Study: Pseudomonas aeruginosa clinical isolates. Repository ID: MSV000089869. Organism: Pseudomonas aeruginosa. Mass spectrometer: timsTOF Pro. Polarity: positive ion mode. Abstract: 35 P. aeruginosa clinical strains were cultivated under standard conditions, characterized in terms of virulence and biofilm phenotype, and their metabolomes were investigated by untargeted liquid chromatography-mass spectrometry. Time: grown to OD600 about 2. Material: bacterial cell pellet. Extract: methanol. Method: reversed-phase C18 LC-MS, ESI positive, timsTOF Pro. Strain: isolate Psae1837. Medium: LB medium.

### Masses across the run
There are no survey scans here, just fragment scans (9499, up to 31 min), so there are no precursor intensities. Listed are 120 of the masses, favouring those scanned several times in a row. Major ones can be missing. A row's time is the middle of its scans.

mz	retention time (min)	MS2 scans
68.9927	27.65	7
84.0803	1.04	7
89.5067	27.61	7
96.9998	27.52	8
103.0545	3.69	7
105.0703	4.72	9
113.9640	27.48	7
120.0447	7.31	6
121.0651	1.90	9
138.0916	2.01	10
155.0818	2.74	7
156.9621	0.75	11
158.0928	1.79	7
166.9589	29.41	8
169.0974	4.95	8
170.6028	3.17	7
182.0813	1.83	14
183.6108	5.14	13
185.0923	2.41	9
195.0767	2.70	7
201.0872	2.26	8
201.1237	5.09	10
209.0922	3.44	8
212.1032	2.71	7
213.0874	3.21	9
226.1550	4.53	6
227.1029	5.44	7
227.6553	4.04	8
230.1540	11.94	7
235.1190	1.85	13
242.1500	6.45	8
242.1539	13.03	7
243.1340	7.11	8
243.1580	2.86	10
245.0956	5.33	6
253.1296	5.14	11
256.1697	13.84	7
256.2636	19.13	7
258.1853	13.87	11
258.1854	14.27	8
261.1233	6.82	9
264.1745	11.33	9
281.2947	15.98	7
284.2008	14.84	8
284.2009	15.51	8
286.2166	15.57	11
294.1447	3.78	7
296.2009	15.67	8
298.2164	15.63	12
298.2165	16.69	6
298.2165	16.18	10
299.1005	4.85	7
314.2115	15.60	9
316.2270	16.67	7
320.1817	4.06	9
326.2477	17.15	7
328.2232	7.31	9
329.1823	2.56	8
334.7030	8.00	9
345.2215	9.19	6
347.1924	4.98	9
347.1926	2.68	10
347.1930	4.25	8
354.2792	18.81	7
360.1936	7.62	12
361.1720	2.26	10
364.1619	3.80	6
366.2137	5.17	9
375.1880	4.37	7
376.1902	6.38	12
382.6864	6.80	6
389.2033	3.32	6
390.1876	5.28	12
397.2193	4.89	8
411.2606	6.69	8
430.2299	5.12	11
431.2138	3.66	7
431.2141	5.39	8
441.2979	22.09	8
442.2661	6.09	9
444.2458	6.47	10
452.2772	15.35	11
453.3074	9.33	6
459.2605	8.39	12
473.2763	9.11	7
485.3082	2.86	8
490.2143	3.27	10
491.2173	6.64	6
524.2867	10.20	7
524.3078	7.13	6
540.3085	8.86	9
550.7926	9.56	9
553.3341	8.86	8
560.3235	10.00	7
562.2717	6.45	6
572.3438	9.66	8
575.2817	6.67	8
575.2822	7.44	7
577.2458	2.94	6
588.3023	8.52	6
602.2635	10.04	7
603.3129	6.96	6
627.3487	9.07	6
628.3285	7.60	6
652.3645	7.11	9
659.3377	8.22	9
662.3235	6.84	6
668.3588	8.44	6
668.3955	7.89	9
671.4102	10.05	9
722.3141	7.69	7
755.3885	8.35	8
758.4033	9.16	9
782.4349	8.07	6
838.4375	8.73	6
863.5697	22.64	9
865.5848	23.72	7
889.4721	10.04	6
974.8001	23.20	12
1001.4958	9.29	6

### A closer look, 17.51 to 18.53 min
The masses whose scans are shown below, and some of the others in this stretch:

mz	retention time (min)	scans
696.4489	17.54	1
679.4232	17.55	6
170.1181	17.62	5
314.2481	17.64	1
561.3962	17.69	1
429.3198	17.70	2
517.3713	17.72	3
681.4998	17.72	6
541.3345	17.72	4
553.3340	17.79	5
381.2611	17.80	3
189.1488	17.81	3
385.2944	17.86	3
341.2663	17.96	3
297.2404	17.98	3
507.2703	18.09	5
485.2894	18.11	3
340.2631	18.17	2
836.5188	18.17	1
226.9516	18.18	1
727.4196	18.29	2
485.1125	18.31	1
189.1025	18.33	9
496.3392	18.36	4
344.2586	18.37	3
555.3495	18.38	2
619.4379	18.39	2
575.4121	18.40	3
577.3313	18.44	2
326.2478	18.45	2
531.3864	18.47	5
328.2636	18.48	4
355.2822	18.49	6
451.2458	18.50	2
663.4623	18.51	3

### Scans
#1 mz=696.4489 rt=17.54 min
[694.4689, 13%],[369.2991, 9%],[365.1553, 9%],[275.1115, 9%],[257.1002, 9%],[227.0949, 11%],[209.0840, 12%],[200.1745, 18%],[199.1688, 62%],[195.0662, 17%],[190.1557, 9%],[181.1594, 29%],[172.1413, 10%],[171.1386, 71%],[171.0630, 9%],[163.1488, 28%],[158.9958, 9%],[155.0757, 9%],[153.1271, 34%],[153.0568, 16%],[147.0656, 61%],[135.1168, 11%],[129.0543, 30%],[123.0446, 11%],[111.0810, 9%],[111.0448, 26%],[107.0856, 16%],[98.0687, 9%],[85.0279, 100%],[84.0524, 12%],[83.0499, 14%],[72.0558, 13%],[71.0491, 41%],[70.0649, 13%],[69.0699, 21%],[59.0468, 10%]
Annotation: [M+NH4]+ of C34H62O13; a weak lead is CCCCCCCCCC(CC(=O)OC(CCCCCCC)CC(=O)O)OC1OC(C)C(O)C(O)C1OC1OC(C)C(O)C(O)C1O or something close to it.
Annotated peaks: m/z 69.0699 C5H9+; m/z 71.0491 C4H7O+; m/z 83.0499 C5H7O+; m/z 85.0279 C4H5O2+; m/z 107.0856 C8H11+; m/z 111.0448 C6H7O2+; m/z 111.0810 C7H11O+; m/z 123.0446 C7H7O2+; m/z 129.0543 C6H9O3+; m/z 135.1168 C10H15+; m/z 147.0656 C6H11O4+; m/z 153.0568 C11H7N+•; m/z 153.1271 C10H17O+; m/z 163.1488 C12H19+; m/z 171.1386 C10H19O2+; m/z 181.1594 C12H21O+; m/z 195.0662 C10H11O4+; m/z 199.1688 C12H23O2+; m/z 209.0840 C14H11NO+•; m/z 227.0949 C14H13NO2+•; m/z 369.2991 C22H41O4+
Candidates for C34H62O13 [M+NH4]+, with the chance of each: CCCCCCCCCC(CC(=O)OC(CCCCCCC)CC(=O)O)OC1OC(C)C(O)C(O)C1OC1OC(C)C(O)C(O)C1O: 0.07; CCCCCCCCCC(CC(=O)O)OC(=O)CC(CCCCCCC)OC1OC(C)C(O)C(O)C1OC1OC(C)C(O)C(O)C1O: 0.05; other: 0.88

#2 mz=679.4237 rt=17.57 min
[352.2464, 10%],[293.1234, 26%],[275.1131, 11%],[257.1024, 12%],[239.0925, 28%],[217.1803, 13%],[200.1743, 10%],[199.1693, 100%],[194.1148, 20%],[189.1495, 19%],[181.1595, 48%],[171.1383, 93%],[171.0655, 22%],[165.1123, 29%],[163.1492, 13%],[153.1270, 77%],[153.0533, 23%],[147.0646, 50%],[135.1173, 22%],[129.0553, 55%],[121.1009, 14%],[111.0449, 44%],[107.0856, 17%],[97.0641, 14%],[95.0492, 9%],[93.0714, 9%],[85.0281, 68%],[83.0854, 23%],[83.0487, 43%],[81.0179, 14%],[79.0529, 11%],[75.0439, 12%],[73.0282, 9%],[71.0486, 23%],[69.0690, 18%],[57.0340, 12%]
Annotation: Comes out with scan 1, and the two masses fit one molecule, C34H62O13, as [M+NH4]+ there and [M+H]+ here. [M+H]+ of C34H62O13; a weak lead is CCCCCCCCCC(CC(=O)OC(CCCCCCC)CC(=O)O)OC1OC(C)C(O)C(O)C1OC1OC(C)C(O)C(O)C1O or something close to it.
Annotated peaks: m/z 57.0340 C3H5O+; m/z 71.0486 C4H7O+; m/z 73.0282 C3H5O2+; m/z 75.0439 C3H7O2+; m/z 83.0487 C5H7O+; m/z 83.0854 C6H11+; m/z 85.0281 C4H5O2+; m/z 95.0492 C6H7O+; m/z 97.0641 C6H9O+; m/z 107.0856 C8H11+; m/z 111.0449 C6H7O2+; m/z 121.1009 C9H13+; m/z 129.0553 C6H9O3+; m/z 135.1173 C10H15+; m/z 147.0646 C6H11O4+; m/z 153.1270 C10H17O+; m/z 163.1492 C12H19+; m/z 165.1123 C7H17O4+; m/z 171.0655 C8H11O4+; m/z 171.1383 C10H19O2+; m/z 181.1595 C12H21O+; m/z 189.1495 C10H21O3+; m/z 199.1693 C12H23O2+; m/z 217.1803 C12H25O3+; m/z 239.0925 C12H15O5+; m/z 257.1024 C12H17O6+; m/z 275.1131 C12H19O7+; m/z 293.1234 C12H21O8+
Candidates for C34H62O13 [M+H]+, with the chance of each: CCCCCCCCCC(CC(=O)OC(CCCCCCC)CC(=O)O)OC1OC(C)C(O)C(O)C1OC1OC(C)C(O)C(O)C1O: 0.11; CCCCCCCCCC(CC(=O)O)OC(=O)CC(CCCCCCC)OC1OC(C)C(O)C(O)C1OC1OC(C)C(O)C(O)C1O: 0.04; other: 0.85

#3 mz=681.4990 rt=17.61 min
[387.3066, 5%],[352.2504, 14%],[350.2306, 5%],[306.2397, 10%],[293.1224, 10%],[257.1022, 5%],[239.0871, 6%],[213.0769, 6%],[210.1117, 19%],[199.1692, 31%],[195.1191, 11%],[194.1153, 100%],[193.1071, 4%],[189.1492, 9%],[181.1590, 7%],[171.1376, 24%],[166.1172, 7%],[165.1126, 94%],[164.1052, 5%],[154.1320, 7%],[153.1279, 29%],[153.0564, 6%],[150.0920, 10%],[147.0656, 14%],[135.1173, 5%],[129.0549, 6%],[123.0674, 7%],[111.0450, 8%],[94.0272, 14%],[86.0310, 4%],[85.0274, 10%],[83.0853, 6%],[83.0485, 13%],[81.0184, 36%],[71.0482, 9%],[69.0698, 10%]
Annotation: Tentative composition C36H70N2NaO8+. Another ion of the same compound would help confirm this.
Annotated peaks: m/z 69.0698 C5H9+; m/z 83.0485 C5H7O+; m/z 83.0853 C6H11+; m/z 94.0272 C3H5NNaO+; m/z 111.0450 C6H7O2+; m/z 129.0549 C6H9O3+; m/z 135.1173 C10H15+; m/z 147.0656 C6H11O4+; m/z 150.0920 C9H12NO+; m/z 153.1279 C10H17O+; m/z 164.1052 C8H15NNaO+; m/z 165.1126 C7H17O4+; m/z 171.1376 C10H19O2+; m/z 181.1590 C12H21O+; m/z 189.1492 C10H21O3+; m/z 193.1071 C8H17O5+; m/z 194.1153 C9H17NNaO2+; m/z 199.1692 C12H23O2+; m/z 213.0769 C10H13O5+; m/z 239.0871 C7H15N2O7+; m/z 257.1022 C12H17O6+; m/z 306.2397 C17H33NNaO2+; m/z 350.2306 C18H33NNaO4+; m/z 352.2504 C20H34NO4+

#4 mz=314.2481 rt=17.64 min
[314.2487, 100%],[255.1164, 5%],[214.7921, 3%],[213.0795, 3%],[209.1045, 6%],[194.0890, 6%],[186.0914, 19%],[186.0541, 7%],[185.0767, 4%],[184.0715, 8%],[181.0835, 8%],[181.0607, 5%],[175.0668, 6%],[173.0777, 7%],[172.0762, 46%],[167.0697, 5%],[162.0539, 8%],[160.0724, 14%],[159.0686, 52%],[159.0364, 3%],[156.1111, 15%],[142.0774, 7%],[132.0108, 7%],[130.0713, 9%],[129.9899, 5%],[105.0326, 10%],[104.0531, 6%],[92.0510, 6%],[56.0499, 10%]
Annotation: C21H32NO+; most likely C21H31NO as [M+H]+. No structure assigned.
Annotated peaks: m/z 56.0499 C3H6N+; m/z 142.0774 C11H10+•; m/z 159.0686 C10H9NO+•; m/z 172.0762 C11H10NO+; m/z 186.0914 C12H12NO+; m/z 314.2487 precursor
Candidates for C21H31NO [M+H]+, with the chance of each: 2-Dodecyl-1H-quinolin-4-one, CCCCCCCCCCCCc1cc(=O)c2ccccc2[nH]1: 0.42; other: 0.58

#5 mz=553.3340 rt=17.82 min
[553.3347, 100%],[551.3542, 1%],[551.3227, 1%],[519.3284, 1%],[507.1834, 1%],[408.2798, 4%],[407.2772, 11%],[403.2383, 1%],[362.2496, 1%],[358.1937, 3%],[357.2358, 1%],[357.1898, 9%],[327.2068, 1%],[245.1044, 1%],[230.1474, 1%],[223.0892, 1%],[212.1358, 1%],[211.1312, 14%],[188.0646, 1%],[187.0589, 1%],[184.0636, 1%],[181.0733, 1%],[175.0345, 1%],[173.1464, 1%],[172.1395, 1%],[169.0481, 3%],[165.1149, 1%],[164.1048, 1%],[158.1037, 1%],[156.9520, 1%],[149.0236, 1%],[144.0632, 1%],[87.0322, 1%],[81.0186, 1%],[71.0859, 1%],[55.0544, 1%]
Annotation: C28H50NaO9+; most likely C28H50O9 as [M+Na]+. No structure assigned.
Annotated peaks: m/z 55.0544 C4H7+; m/z 71.0859 C5H11+; m/z 149.0236 C8H5O3+; m/z 169.0481 C6H10NaO4+; m/z 187.0589 C6H12NaO5+; m/z 211.1312 C10H20NaO3+; m/z 407.2772 C22H40NaO5+; m/z 553.3347 precursor
Candidates for C28H50O9 [M+Na]+, with the chance of each: CCCCCCC=CCC(CC(=O)OC(CCCCCCC)CC(=O)O)OC1OC(C)C(O)C(O)C1O: 0.12; CCCCCCCC=CC(CC(=O)O)OC(=O)CC(CCCCCCC)OC1OC(C)C(O)C(O)C1O (in silico): 0.11; other: 0.77

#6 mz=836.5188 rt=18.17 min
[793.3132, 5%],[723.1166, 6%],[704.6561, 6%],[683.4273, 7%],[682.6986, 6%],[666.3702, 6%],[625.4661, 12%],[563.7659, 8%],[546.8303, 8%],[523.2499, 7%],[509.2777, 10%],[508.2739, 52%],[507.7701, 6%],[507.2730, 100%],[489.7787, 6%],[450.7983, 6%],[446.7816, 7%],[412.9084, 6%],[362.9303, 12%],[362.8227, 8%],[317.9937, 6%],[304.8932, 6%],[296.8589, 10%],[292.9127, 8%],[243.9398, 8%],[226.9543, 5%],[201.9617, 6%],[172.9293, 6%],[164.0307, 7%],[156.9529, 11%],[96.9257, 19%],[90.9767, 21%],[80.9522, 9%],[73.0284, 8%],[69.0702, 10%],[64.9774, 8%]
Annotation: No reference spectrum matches. No confident formula. Small ions: 73.0284 C3H5O2+, 69.0702 C5H9+.

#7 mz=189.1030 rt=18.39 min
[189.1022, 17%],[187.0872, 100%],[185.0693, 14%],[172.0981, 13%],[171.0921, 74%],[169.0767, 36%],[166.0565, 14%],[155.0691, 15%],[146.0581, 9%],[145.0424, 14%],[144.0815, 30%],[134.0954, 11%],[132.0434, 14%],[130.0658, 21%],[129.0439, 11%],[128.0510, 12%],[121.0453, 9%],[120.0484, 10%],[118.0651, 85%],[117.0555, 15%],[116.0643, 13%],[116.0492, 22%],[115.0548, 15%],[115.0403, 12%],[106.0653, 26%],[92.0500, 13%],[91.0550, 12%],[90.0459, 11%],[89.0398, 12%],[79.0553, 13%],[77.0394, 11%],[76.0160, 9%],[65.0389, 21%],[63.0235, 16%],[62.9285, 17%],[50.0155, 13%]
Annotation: Tentative composition C11H13N2O+.
Annotated peaks: m/z 50.0155 C4H2+•; m/z 63.0235 C5H3+; m/z 65.0389 C5H5+; m/z 77.0394 C6H5+; m/z 79.0553 C6H7+; m/z 90.0459 C7H6+•; m/z 91.0550 C7H7+ (loss of C4H6N2O); m/z 92.0500 C6H6N+ (loss of C5H7NO); m/z 106.0653 C7H8N+ (loss of C4H5NO); m/z 115.0548 C9H7+ (loss of C2H6N2O); m/z 116.0492 C8H6N+ (loss of C3H7NO); m/z 118.0651 C8H8N+ (loss of C3H5NO); m/z 130.0658 C9H8N+ (loss of C2H5NO); m/z 144.0815 C10H10N+ (loss of CH3NO); m/z 171.0921 C11H11N2+ (loss of H2O); m/z 189.1022 precursor
Candidates for C11H12N2O [M+H]+, with the chance of each: Antipyrine, Cc1cc(=O)n(-c2ccccc2)n1C: 0.11; other: 0.89

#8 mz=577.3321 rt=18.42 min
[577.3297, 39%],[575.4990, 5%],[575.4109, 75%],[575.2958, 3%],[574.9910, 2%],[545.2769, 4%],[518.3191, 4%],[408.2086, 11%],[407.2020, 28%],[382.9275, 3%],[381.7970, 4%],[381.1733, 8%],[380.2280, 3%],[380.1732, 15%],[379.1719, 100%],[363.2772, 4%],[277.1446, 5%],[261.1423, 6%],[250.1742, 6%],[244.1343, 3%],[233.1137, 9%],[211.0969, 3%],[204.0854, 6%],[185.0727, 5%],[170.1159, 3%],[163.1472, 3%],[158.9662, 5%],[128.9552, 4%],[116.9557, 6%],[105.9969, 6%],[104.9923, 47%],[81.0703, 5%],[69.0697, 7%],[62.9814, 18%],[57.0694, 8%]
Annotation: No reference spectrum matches. No confident formula. Small ions: 69.0697 C5H9+, 57.0694 C4H9+.

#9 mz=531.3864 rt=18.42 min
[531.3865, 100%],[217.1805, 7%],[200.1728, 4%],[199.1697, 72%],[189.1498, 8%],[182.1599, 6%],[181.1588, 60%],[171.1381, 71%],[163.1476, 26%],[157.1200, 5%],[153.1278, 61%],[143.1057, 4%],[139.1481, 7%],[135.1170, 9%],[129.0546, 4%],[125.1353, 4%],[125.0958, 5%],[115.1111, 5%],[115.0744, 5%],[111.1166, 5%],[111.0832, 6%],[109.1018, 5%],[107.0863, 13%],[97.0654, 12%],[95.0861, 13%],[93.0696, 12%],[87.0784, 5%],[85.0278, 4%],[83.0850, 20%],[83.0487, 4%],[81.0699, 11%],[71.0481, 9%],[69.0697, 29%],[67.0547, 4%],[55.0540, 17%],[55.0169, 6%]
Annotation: Tentative composition C27H56NaO8+. Another ion of the same compound would help confirm this.
Annotated peaks: m/z 55.0540 C4H7+; m/z 67.0547 C5H7+; m/z 69.0697 C5H9+; m/z 81.0699 C6H9+; m/z 83.0487 C5H7O+; m/z 83.0850 C6H11+; m/z 85.0278 C4H5O2+; m/z 93.0696 C7H9+; m/z 95.0861 C7H11+; m/z 97.0654 C6H9O+; m/z 107.0863 C8H11+; m/z 109.1018 C8H13+; m/z 111.1166 C8H15+; m/z 115.1111 C7H15O+; m/z 125.0958 C8H13O+; m/z 129.0546 C6H9O3+; m/z 135.1170 C10H15+; m/z 139.1481 C10H19+; m/z 153.1278 C10H17O+; m/z 163.1476 C12H19+; m/z 171.1381 C10H19O2+; m/z 181.1588 C12H21O+; m/z 199.1697 C12H23O2+; m/z 217.1805 C12H25O3+; m/z 531.3865 precursor

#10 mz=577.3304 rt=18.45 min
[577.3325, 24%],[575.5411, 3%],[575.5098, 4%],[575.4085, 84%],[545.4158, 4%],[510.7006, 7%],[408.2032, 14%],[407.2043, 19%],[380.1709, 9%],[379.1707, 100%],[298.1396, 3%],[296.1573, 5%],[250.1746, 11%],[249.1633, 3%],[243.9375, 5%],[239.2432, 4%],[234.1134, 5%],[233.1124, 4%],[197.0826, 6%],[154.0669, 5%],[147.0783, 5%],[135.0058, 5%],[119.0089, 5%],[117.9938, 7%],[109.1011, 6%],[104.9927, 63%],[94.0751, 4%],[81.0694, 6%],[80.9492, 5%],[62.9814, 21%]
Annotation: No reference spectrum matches. No confident formula. Small ions: 109.1011 C8H13+, 81.0694 C6H9+.

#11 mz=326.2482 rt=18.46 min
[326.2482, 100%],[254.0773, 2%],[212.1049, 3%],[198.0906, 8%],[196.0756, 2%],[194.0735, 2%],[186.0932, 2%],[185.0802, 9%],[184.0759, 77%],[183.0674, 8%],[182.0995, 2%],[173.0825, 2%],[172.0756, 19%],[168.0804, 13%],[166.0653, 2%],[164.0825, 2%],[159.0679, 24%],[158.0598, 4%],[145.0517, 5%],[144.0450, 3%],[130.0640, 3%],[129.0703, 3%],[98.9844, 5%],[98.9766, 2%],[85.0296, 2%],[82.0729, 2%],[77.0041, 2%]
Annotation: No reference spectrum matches. Formula candidates: C22H32NO+ 0.87. If right, neutral C22H31NO, [M+H]+. Under C22H32NO+: assigned ions: 184.0759 C12H10NO+, 172.0756 C11H10NO+, 168.0804 C12H10N+, 158.0598 C10H8NO+, 144.0450 C9H6NO+.

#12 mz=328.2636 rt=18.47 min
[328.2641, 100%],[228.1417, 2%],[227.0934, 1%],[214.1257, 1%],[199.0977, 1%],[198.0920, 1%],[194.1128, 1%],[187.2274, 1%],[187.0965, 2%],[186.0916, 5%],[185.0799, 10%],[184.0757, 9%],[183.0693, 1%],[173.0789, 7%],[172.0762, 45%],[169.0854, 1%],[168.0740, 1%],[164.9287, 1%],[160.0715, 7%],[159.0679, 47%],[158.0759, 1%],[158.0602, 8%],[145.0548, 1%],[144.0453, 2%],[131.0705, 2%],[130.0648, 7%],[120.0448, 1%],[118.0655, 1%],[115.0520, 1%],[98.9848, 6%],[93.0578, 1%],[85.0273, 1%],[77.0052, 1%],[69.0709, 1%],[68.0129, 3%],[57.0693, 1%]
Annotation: [M+H]+ of C22H33NO; a weak lead is 2-Tridecyl-1H-quinolin-4-one, CCCCCCCCCCCCCc1cc(=O)c2ccccc2[nH]1 or something close to it.
Annotated peaks: m/z 68.0129 C3H2NO+; m/z 130.0648 C9H8N+; m/z 158.0602 C10H8NO+; m/z 159.0679 C10H9NO+•; m/z 172.0762 C11H10NO+; m/z 186.0916 C12H12NO+; m/z 328.2641 precursor

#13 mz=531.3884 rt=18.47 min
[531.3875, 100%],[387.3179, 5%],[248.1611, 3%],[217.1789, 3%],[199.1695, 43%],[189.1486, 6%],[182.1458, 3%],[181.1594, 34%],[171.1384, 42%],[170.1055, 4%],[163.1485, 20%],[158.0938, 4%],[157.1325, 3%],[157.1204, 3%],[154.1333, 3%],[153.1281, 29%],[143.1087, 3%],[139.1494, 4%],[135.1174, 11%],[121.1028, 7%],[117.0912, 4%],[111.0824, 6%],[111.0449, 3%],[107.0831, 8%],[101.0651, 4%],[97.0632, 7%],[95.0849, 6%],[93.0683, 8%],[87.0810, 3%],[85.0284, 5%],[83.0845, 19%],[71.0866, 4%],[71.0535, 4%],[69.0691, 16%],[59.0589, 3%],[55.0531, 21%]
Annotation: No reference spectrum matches. Formula candidates: C29H55O8+ 0.43. Small ions: 171.1384 C10H19O2+, 163.1485 C12H19+, 153.1281 C10H17O+, 135.1174 C10H15+, 117.0912 C6H13O2+, 111.0449 C6H7O2+, 95.0849 C7H11+, 87.0810 C5H11O+, 85.0284 C4H5O2+.

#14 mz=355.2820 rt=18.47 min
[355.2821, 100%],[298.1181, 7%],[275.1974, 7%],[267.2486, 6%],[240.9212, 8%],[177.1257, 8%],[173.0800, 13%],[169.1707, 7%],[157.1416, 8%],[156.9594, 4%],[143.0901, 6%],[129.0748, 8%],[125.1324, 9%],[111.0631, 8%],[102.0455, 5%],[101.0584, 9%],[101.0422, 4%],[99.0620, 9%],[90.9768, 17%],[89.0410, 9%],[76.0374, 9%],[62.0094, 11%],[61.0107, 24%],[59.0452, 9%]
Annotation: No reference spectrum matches. No confident formula. Small ions: 169.1707 C10H21N2+, 125.1324 C9H17+.

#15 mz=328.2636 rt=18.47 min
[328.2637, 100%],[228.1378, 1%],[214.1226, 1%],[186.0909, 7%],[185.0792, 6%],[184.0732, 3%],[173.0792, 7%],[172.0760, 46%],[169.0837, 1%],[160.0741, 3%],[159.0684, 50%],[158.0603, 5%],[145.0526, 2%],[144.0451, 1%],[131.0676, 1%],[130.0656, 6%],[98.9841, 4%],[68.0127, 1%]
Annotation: [M+H]+ of C22H33NO; a weak lead is 2-Tridecyl-1H-quinolin-4-one, CCCCCCCCCCCCCc1cc(=O)c2ccccc2[nH]1 or something close to it.
Annotated peaks: m/z 130.0656 C9H8N+; m/z 158.0603 C10H8NO+; m/z 159.0684 C10H9NO+•; m/z 172.0760 C11H10NO+; m/z 186.0909 C12H12NO+; m/z 328.2637 precursor

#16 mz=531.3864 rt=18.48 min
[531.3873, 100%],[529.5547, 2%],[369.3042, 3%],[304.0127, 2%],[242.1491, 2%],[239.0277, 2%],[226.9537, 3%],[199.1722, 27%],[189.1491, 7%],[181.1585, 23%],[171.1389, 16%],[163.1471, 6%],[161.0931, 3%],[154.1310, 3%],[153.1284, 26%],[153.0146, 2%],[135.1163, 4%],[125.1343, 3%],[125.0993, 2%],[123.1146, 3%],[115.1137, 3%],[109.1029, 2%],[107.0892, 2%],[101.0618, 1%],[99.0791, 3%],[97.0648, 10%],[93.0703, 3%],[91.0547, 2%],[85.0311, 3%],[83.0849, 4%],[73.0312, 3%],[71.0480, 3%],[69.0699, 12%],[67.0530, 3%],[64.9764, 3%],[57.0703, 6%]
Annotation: Tentative composition C27H56NaO8+. Another ion of the same compound would help confirm this.
Annotated peaks: m/z 57.0703 C4H9+; m/z 69.0699 C5H9+; m/z 83.0849 C6H11+; m/z 91.0547 C7H7+; m/z 93.0703 C7H9+; m/z 97.0648 C6H9O+; m/z 135.1163 C10H15+; m/z 153.1284 C10H17O+; m/z 171.1389 C10H19O2+; m/z 181.1585 C12H21O+; m/z 189.1491 C10H21O3+; m/z 531.3873 precursor

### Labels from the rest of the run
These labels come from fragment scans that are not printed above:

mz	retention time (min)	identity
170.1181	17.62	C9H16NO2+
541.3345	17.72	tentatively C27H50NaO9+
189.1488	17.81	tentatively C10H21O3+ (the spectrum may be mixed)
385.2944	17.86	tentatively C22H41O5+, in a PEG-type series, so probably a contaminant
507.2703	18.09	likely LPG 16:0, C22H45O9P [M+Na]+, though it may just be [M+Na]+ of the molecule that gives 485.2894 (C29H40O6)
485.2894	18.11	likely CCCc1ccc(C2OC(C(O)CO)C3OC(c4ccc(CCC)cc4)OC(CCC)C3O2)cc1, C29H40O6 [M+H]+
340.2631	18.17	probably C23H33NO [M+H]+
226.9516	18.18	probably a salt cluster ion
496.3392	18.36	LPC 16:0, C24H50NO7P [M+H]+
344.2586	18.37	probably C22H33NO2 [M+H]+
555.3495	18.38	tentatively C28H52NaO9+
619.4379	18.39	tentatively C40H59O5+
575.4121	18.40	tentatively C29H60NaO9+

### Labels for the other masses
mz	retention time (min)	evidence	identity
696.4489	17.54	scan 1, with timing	probably [M+NH4]+ of the molecule that gives 679.4232 (C34H62O13)
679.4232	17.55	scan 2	tentatively CCCCCCCCCC(CC(=O)OC(CCCCCCC)CC(=O)O)OC1OC(C)C(O)C(O)C1OC1OC(C)C(O)C(O)C1O or an isomer, C34H62O13 [M+H]+
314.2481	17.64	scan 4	probably C21H31NO [M+H]+
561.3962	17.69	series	likely an ethoxylated polymer, one of a series with steps of C2H4O
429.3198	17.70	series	likely an ethoxylated polymer, one of a series with steps of C2H4O
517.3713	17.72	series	likely an ethoxylated polymer, one of a series with steps of C2H4O
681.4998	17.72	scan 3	tentatively C36H70N2NaO8+
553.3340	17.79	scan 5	probably C28H50O9 [M+Na]+
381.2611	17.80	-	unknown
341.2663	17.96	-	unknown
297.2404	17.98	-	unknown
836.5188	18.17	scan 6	unknown
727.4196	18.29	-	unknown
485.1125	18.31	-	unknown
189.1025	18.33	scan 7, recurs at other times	tentatively C11H13N2O+ (perhaps background, or a peak's tail)
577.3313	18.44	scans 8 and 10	unknown
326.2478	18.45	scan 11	unknown
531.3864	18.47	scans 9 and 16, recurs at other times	tentatively C27H56NaO8+ (perhaps background, or a peak's tail)
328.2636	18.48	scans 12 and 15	tentatively 2-Tridecyl-1H-quinolin-4-one or an isomer, C22H33NO [M+H]+
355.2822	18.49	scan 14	unknown
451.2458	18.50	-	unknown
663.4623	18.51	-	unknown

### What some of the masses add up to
- At 17.55 min, 2 masses probably come from one molecule, tentatively CCCCCCCCCC(CC(=O)OC(CCCCCCC)CC(=O)O)OC1OC(C)C(O)C(O)C1OC1OC(C)C(O)C(O)C1O or an isomer (C34H62O13): 679.4232 [M+H]+ and 696.4489 [M+NH4]+.